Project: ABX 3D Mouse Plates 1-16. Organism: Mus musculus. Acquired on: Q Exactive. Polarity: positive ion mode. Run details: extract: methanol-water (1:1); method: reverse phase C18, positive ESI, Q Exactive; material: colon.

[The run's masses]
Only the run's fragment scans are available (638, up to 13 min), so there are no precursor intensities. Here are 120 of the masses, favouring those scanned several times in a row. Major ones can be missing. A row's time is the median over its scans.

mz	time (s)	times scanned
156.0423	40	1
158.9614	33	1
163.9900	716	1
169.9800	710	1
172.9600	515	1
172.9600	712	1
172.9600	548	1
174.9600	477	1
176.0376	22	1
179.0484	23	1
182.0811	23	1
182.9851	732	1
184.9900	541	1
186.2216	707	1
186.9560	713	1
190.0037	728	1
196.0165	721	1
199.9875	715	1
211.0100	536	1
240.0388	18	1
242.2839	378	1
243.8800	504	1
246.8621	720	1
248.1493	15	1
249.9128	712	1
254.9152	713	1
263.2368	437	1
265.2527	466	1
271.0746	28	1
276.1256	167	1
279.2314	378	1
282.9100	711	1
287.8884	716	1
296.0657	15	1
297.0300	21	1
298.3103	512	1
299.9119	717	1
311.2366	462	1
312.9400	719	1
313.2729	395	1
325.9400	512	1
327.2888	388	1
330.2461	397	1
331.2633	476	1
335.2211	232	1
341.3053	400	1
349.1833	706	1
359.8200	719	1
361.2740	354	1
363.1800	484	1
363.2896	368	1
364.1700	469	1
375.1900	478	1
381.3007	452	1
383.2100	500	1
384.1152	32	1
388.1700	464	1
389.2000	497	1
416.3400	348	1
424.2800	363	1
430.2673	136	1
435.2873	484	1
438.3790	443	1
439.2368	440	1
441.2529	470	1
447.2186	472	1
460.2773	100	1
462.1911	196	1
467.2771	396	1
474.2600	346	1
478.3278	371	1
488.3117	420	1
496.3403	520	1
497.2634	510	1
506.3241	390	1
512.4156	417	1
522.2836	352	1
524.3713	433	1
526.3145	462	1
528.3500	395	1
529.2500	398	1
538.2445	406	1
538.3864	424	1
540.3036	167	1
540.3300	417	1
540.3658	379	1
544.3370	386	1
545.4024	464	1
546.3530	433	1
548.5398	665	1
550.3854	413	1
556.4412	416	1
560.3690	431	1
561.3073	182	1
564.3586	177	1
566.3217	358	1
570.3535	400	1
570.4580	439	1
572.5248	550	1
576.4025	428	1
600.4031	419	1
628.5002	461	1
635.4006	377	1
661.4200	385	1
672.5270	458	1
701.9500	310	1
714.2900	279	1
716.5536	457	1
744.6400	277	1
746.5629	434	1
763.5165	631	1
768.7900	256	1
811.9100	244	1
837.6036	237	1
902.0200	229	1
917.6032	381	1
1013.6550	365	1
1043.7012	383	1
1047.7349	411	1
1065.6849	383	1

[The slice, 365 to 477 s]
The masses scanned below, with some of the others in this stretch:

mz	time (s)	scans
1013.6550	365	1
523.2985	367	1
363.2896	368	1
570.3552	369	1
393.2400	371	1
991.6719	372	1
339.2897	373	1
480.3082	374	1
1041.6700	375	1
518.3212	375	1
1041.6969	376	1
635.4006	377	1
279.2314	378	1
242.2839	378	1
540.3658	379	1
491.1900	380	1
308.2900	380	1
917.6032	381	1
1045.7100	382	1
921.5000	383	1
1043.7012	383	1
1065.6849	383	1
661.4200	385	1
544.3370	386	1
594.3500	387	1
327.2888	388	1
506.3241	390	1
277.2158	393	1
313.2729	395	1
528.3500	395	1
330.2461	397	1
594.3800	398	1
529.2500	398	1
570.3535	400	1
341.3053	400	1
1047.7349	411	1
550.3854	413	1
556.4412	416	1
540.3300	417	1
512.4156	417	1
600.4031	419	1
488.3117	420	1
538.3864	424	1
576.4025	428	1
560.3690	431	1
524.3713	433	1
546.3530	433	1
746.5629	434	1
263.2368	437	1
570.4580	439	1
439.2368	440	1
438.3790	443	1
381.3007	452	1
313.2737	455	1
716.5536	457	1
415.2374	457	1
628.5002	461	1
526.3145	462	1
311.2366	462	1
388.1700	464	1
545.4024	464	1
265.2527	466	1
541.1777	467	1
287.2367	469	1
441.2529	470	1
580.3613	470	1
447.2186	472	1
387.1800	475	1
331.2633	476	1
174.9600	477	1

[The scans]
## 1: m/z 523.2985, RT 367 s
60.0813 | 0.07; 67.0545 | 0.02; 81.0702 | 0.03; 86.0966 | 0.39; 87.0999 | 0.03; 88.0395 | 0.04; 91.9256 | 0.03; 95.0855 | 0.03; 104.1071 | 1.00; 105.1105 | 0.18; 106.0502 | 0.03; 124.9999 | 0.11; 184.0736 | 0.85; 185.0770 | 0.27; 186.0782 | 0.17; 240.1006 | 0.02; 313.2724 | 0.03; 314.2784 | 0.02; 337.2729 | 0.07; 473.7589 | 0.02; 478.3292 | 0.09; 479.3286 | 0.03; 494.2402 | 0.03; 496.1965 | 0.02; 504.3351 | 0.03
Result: Small ions: 104.1071 C5H14NO+, 86.0966 C5H12N+, 60.0813 C3H10N+. Ranked ion formulas (unconfirmed): C25H44N2NaO8+, score 0.20.

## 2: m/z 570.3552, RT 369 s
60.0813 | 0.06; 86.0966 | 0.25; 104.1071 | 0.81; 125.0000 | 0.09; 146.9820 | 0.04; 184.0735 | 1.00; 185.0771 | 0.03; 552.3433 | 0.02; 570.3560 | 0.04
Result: Ion C30H53NO7P+, likely [M+H]+ of C30H52NO7P; structure open.
Peak assignments: 60.0813: C3H10N+; 86.0966: C5H12N+; 104.1071: C5H14NO+; 125.0000: C2H6O4P+; 184.0735: C5H15NO4P+; 570.3560: C30H53NO7P+ (precursor)

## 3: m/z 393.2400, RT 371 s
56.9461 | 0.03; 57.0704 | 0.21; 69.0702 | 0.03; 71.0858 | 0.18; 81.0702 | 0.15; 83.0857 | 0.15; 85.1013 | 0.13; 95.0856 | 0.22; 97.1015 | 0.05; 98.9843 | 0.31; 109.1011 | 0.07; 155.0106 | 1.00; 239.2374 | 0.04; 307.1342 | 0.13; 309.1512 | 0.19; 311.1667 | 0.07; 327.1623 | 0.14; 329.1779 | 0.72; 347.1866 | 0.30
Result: Composition C19H38O6P+; not identified further.
Peak assignments: 57.0704: C4H9+; 71.0858: C5H11+; 81.0702: C6H9+; 83.0857: C6H11+; 85.1013: C6H13+; 95.0856: C7H11+; 97.1015: C7H13+; 98.9843: H4O4P+; 109.1011: C8H13+; 155.0106: C3H8O5P+

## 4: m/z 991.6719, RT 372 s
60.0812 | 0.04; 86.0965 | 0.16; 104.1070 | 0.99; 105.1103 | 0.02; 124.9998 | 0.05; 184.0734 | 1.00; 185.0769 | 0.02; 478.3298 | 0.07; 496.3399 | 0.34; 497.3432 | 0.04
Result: Composition C48H101N2O14P2+; not identified further.
Peak assignments: 60.0812: C3H10N+; 86.0965: C5H12N+; 104.1070: C5H14NO+; 124.9998: C2H6O4P+; 184.0734: C5H15NO4P+; 478.3298: C24H49NO6P+; 496.3399: C24H51NO7P+

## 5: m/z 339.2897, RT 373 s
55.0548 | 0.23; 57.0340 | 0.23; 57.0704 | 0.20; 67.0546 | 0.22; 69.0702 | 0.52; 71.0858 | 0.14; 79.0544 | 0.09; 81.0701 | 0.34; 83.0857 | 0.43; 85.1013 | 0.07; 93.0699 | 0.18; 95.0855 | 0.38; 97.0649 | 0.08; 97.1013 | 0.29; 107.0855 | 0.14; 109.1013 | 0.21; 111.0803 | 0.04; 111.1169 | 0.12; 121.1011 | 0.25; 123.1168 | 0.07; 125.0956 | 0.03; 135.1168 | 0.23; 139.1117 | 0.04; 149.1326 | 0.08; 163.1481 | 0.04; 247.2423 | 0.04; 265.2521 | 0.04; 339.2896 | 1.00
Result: Composition C21H39O3+; not identified further. Likely class: Glycerolipids.
Peak assignments: 55.0548: C4H7+; 57.0340: C3H5O+; 57.0704: C4H9+; 67.0546: C5H7+; 69.0702: C5H9+; 71.0858: C5H11+; 79.0544: C6H7+; 81.0701: C6H9+; 83.0857: C6H11+; 85.1013: C6H13+; 93.0699: C7H9+; 95.0855: C7H11+; 97.0649: C6H9O+; 97.1013: C7H13+; 107.0855: C8H11+; 109.1013: C8H13+; 111.0803: C7H11O+; 111.1169: C8H15+; 121.1011: C9H13+; 123.1168: C9H15+; 125.0956: C8H13O+; 135.1168: C10H15+; 139.1117: C9H15O+; 149.1326: C11H17+; 163.1481: C12H19+; 247.2423: C18H31+ (loss of C3H8O3); 265.2521: C18H33O+ (loss of C3H6O2); 339.2896: C21H39O3+ (precursor)

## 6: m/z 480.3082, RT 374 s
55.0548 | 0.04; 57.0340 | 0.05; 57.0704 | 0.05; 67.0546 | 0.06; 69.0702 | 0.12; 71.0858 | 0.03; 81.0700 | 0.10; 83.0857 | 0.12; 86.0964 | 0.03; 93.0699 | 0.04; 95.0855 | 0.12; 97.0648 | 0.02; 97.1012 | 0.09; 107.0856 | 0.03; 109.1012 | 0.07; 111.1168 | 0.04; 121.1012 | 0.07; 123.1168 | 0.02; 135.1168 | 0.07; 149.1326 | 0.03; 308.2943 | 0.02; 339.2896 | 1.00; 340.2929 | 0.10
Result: Level 3: LPE 18:1 | C23H46NO7P | [M+H]+.
Peak assignments: 55.0548: C4H7+; 57.0340: C3H5O+; 57.0704: C4H9+; 67.0546: C5H7+; 69.0702: C5H9+; 81.0700: C6H9+; 83.0857: C6H11+; 95.0855: C7H11+; 97.1012: C7H13+; 109.1012: C8H13+; 121.1012: C9H13+; 135.1168: C10H15+; 339.2896: C21H39O3+

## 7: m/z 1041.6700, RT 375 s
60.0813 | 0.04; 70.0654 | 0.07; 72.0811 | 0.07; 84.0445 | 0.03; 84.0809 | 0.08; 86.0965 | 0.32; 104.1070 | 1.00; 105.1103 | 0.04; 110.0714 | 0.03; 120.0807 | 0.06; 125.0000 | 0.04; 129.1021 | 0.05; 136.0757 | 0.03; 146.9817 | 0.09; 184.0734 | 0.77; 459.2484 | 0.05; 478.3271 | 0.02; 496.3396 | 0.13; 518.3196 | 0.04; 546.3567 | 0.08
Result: Small ions: 120.0807 C8H10N+, 104.1070 C5H14NO+, 86.0965 C5H12N+, 84.0809 C5H10N+, 72.0811 C4H10N+, 70.0654 C4H8N+.

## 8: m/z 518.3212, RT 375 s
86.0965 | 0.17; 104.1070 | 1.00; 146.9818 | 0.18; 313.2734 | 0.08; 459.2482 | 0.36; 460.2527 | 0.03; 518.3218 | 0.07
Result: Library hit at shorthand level: LPC 16:0 | C24H50NO7P | [M+Na]+. Class: lysophosphatidylcholine.
Peak assignments: 86.0965: C5H12N+; 104.1070: C5H14NO+; 146.9818: C2H5NaO4P+; 313.2734: C19H37O3+; 459.2482: C21H41NaO7P+ (loss of C3H9N); 518.3218: C24H50NNaO7P+ (precursor)

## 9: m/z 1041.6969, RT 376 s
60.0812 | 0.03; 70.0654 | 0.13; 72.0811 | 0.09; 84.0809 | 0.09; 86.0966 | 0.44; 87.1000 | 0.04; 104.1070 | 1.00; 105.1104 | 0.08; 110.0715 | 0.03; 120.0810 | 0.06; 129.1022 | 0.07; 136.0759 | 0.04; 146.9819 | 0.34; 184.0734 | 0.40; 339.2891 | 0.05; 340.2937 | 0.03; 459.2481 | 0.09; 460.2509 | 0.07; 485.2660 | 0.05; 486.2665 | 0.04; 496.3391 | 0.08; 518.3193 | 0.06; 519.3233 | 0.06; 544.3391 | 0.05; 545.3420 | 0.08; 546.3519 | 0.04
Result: Small ions: 129.1022 C6H13N2O+, 120.0810 C8H10N+, 104.1070 C5H14NO+, 86.0966 C5H12N+, 84.0809 C5H10N+, 72.0811 C4H10N+, 70.0654 C4H8N+.

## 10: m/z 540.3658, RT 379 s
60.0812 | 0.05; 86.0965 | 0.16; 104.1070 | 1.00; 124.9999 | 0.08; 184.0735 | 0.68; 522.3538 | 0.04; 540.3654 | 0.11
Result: Ion C26H55NO8P+, likely [M+H]+ of C26H54NO8P; structure open. Likely class: Glycerophospholipids.
Peak assignments: 60.0812: C3H10N+; 86.0965: C5H12N+; 104.1070: C5H14NO+; 124.9999: C2H6O4P+; 184.0735: C5H15NO4P+; 540.3654: C26H55NO8P+ (precursor)

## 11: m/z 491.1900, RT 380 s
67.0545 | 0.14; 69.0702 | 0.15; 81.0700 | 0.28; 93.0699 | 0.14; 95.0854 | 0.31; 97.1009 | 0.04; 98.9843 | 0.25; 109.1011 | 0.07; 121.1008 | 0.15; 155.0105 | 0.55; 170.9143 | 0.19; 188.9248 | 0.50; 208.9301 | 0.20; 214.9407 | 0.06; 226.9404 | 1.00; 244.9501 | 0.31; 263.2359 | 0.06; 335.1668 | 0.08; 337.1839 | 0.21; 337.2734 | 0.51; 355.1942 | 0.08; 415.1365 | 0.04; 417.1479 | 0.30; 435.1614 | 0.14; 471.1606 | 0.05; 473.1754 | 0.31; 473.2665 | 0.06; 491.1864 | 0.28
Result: Small ions: 121.1008 C9H13+, 109.1011 C8H13+, 95.0854 C7H11+, 93.0699 C7H9+, 81.0700 C6H9+, 69.0702 C5H9+, 67.0545 C5H7+.

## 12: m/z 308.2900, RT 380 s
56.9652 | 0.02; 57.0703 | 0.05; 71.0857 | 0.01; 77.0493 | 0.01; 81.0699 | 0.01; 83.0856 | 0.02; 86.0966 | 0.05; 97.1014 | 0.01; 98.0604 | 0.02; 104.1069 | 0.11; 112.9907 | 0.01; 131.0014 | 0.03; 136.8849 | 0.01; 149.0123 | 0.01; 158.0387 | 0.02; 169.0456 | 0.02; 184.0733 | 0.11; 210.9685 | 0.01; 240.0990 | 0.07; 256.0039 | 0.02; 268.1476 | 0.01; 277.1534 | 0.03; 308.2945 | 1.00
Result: Small ions: 104.1069 C5H14NO+, 98.0604 C5H8NO+, 97.1014 C7H13+, 86.0966 C5H12N+, 83.0856 C6H11+, 81.0699 C6H9+, 71.0857 C5H11+, 57.0703 C4H9+.

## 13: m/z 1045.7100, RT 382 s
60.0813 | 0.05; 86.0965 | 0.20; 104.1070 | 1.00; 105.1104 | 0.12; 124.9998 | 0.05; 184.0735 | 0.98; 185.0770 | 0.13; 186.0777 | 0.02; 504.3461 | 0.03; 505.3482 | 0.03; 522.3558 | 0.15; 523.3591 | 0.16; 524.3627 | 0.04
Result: Composition C52H105N2O14P2+; not identified further. The selected precursor is its M+2 isotope peak.

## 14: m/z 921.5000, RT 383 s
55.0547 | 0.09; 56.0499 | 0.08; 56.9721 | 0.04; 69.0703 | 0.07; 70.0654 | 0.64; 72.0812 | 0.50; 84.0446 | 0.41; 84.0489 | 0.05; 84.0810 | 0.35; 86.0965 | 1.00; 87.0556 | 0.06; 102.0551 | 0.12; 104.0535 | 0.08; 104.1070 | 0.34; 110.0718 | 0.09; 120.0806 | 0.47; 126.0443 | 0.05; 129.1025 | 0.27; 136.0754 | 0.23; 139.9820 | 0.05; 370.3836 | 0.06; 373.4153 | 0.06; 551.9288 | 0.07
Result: Small ions: 129.1025 C6H13N2O+, 120.0806 C8H10N+, 104.1070 C5H14NO+, 102.0551 C4H8NO2+, 87.0556 C3H7N2O+, 86.0965 C5H12N+, 84.0810 C5H10N+, 84.0446 C4H6NO+, 72.0812 C4H10N+, 70.0654 C4H8N+, 69.0703 C5H9+, 56.0499 C3H6N+, 55.0547 C4H7+.

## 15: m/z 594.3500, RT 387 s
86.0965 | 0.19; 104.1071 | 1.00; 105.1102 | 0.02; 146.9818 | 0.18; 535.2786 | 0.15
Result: A weak lead: LPC 22:4, C30H54NO7P, [M+Na]+.
Peak assignments: 86.0965: C5H12N+; 104.1071: C5H14NO+; 146.9818: C2H5NaO4P+; 535.2786: C27H45NaO7P+ (loss of C3H9N)

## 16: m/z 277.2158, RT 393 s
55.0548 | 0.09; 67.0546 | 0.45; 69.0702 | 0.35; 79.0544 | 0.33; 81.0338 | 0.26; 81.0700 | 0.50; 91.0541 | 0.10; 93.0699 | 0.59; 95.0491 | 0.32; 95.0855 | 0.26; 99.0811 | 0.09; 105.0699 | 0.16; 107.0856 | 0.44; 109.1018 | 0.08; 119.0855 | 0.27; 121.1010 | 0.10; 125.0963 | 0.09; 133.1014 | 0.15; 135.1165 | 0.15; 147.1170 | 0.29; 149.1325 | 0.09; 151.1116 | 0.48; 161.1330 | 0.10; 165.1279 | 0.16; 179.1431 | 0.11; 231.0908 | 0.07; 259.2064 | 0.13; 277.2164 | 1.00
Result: A weak lead: FA 18:3;O, C18H30O3, [M+H-H2O]+.
Peak assignments: 55.0548: C4H7+; 67.0546: C5H7+; 69.0702: C5H9+; 79.0544: C6H7+; 81.0338: C5H5O+; 81.0700: C6H9+; 91.0541: C7H7+; 93.0699: C7H9+; 95.0491: C6H7O+; 95.0855: C7H11+; 99.0811: C6H11O+; 105.0699: C8H9+; 107.0856: C8H11+; 109.1018: C8H13+; 119.0855: C9H11+; 121.1010: C9H13+; 125.0963: C8H13O+; 133.1014: C10H13+; 135.1165: C10H15+; 147.1170: C11H15+; 149.1325: C11H17+; 151.1116: C10H15O+; 161.1330: C12H17+; 165.1279: C11H17O+; 179.1431: C12H19O+ (loss of C6H10O); 259.2064: C18H27O+ (loss of H2O); 277.2164: C18H29O2+ (precursor)

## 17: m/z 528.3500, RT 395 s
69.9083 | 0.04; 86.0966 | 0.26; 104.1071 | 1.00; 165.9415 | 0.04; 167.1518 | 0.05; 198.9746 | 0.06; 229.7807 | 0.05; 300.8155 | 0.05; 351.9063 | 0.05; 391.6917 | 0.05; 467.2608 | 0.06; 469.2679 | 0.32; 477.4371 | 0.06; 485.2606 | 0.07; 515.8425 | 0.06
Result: Small ions: 104.1071 C5H14NO+, 86.0966 C5H12N+.

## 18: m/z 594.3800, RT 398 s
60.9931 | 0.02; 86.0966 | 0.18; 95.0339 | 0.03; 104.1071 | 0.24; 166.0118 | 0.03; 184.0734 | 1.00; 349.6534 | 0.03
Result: A weak lead: PC 21:1;O, C29H56NO9P, [M+H]+.
Peak assignments: 86.0966: C5H12N+; 104.1071: C5H14NO+; 184.0734: C5H15NO4P+

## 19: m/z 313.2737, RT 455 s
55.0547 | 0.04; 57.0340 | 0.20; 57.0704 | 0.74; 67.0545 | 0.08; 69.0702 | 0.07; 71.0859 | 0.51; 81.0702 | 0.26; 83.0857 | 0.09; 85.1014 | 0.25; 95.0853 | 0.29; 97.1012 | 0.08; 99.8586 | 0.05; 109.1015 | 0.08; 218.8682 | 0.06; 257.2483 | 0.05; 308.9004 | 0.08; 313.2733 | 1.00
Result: Likely the lipid MG 16:0 (C19H38O4, [M+H-H2O]+).
Peak assignments: 55.0547: C4H7+; 57.0340: C3H5O+; 57.0704: C4H9+; 67.0545: C5H7+; 69.0702: C5H9+; 71.0859: C5H11+; 81.0702: C6H9+; 83.0857: C6H11+; 85.1014: C6H13+; 95.0853: C7H11+; 97.1012: C7H13+; 109.1015: C8H13+; 257.2483: C16H33O2+ (loss of C3H4O); 313.2733: C19H37O3+ (precursor)

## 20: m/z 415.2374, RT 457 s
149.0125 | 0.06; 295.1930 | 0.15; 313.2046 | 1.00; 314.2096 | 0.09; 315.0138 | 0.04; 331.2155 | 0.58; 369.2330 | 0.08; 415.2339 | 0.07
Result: Ranked ion formulas (unconfirmed): C19H35N4O4S+, score 0.35.

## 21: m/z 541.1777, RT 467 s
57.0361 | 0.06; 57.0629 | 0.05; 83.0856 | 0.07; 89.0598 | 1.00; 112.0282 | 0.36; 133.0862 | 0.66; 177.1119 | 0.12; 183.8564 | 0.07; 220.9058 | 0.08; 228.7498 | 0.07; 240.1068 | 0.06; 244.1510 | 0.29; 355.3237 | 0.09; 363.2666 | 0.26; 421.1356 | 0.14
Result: Small ions: 133.0862 C6H13O3+, 89.0598 C4H9O2+, 83.0856 C6H11+.

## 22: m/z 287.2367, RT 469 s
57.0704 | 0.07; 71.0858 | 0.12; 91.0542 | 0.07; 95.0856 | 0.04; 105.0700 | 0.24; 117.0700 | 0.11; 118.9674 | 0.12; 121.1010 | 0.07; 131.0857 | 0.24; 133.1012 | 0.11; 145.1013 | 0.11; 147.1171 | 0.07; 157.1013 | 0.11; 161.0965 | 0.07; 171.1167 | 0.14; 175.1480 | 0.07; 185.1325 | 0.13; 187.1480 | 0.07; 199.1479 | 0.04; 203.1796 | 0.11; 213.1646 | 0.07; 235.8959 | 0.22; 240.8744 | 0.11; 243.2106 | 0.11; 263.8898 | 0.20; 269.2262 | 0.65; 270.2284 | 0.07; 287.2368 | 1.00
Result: Composition C20H31O+; not identified further.
Peak assignments: 57.0704: C4H9+; 71.0858: C5H11+; 91.0542: C7H7+; 95.0856: C7H11+; 105.0700: C8H9+; 117.0700: C9H9+; 121.1010: C9H13+; 131.0857: C10H11+; 133.1012: C10H13+; 145.1013: C11H13+; 147.1171: C11H15+; 157.1013: C12H13+; 161.0965: C11H13O+; 171.1167: C13H15+; 175.1480: C13H19+; 185.1325: C14H17+; 187.1480: C14H19+; 199.1479: C15H19+ (loss of C5H12O); 203.1796: C15H23+ (loss of C5H8O); 213.1646: C16H21+ (loss of C4H10O); 243.2106: C18H27+ (loss of C2H4O); 269.2262: C20H29+ (loss of H2O); 287.2368: C20H31O+ (precursor)

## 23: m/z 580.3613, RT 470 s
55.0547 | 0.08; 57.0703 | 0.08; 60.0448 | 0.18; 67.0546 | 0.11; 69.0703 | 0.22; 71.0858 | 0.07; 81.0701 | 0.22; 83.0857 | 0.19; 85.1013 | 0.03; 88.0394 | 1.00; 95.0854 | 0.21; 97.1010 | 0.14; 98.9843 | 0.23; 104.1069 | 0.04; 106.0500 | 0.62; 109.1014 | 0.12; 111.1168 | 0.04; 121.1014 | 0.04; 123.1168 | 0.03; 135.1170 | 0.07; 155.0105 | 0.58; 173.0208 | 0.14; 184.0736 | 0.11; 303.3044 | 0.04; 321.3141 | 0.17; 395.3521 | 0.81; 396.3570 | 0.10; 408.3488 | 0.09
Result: A weak lead: LPS 22:1, C28H54NO9P, [M+H]+.
Peak assignments: 55.0547: C4H7+; 57.0703: C4H9+; 60.0448: C2H6NO+; 67.0546: C5H7+; 69.0703: C5H9+; 71.0858: C5H11+; 81.0701: C6H9+; 83.0857: C6H11+; 88.0394: C3H6NO2+; 95.0854: C7H11+; 97.1010: C7H13+; 98.9843: H4O4P+; 104.1069: C5H14NO+; 106.0500: C3H8NO3+; 109.1014: C8H13+; 135.1170: C10H15+; 155.0105: C3H8O5P+; 173.0208: C3H10O6P+; 184.0736: C5H15NO4P+; 321.3141: C22H41O+; 395.3521: C25H47O3+; 408.3488: C25H46NO3+

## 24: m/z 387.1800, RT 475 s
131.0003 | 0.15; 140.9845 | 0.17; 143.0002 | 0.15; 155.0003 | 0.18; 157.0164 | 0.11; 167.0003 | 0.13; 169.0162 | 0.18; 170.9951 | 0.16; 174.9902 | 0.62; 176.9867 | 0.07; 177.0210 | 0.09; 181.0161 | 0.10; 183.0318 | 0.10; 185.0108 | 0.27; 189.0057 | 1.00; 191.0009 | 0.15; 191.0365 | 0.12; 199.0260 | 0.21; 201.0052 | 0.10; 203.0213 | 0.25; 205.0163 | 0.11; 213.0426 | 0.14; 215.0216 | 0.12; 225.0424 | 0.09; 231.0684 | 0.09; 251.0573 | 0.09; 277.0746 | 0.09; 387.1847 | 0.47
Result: Reads as metal adduct ion.

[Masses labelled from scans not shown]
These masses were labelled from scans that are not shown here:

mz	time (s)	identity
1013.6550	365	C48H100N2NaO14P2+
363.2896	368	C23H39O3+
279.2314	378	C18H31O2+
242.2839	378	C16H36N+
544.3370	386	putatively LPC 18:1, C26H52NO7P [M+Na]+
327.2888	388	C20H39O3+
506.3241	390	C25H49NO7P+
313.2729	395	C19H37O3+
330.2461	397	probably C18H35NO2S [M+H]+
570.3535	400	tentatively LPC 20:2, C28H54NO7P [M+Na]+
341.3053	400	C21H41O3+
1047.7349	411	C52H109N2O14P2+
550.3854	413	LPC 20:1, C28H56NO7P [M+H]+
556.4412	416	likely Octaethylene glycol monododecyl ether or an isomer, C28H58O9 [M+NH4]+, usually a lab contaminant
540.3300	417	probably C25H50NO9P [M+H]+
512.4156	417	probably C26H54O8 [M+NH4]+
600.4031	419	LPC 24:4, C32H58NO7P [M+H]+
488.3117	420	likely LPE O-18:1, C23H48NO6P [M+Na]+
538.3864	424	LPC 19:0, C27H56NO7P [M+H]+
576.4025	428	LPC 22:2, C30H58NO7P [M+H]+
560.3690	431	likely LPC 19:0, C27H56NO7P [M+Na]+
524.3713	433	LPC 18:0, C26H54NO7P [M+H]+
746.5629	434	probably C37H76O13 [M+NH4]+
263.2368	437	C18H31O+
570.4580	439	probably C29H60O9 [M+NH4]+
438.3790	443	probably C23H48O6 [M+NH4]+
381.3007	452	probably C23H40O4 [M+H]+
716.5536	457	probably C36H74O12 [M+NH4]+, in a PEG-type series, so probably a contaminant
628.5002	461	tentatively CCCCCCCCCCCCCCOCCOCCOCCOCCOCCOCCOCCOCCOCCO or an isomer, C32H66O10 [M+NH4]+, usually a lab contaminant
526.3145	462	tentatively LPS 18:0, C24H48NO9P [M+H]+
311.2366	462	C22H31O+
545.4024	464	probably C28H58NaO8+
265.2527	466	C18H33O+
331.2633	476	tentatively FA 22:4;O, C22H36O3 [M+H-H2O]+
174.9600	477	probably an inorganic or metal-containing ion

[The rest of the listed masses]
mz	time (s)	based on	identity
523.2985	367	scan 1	not assigned
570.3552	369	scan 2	probably C30H52NO7P [M+H]+
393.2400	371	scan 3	C19H38O6P+
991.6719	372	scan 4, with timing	probably [2M+H]+ of the molecule that gives 518.3212 (putatively LPC 16:0)
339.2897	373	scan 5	C21H39O3+
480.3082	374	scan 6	LPE 18:1, C23H46NO7P [M+H]+
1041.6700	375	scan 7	not assigned
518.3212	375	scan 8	putatively LPC 16:0, C24H50NO7P [M+Na]+
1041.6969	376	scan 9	not assigned
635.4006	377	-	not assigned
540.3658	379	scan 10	probably C26H54NO8P [M+H]+
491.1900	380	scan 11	not assigned
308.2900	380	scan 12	not assigned
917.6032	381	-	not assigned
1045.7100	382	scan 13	perhaps an isotope peak of C52H105N2O14P2+
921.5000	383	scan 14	not assigned
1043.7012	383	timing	probably [2M+H]+ of the molecule that gives 544.3370 (putatively LPC 18:1)
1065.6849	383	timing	probably [2M+Na]+ of the molecule that gives 544.3370 (putatively LPC 18:1)
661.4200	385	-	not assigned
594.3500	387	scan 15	tentatively LPC 22:4, C30H54NO7P [M+Na]+
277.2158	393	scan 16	tentatively FA 18:3;O, C18H30O3 [M+H-H2O]+
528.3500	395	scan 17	not assigned
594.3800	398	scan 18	tentatively PC 21:1;O, C29H56NO9P [M+H]+
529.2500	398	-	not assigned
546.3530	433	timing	probably [M+Na]+ of the molecule that gives 524.3713 (LPC 18:0)
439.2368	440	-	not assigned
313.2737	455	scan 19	likely MG 16:0, C19H38O4 [M+H-H2O]+
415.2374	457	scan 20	not assigned
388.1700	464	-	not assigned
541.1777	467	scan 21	not assigned
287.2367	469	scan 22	C20H31O+
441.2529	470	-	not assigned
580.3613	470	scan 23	tentatively LPS 22:1, C28H54NO9P [M+H]+
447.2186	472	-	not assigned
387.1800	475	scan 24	probably a metal adduct ion

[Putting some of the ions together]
- At 375 s, 2 masses probably come from one molecule, putatively LPC 16:0 (C24H50NO7P): 518.3212 [M+Na]+ and 991.6719 [2M+H]+.
- At 386 s, 3 masses probably come from one molecule, putatively LPC 18:1 (C26H52NO7P): 544.3370 [M+Na]+, 1043.7012 [2M+H]+ and 1065.6849 [2M+Na]+.
- At 433 s, 2 masses probably come from one molecule, LPC 18:0 (C26H54NO7P): 524.3713 [M+H]+ and 546.3530 [M+Na]+.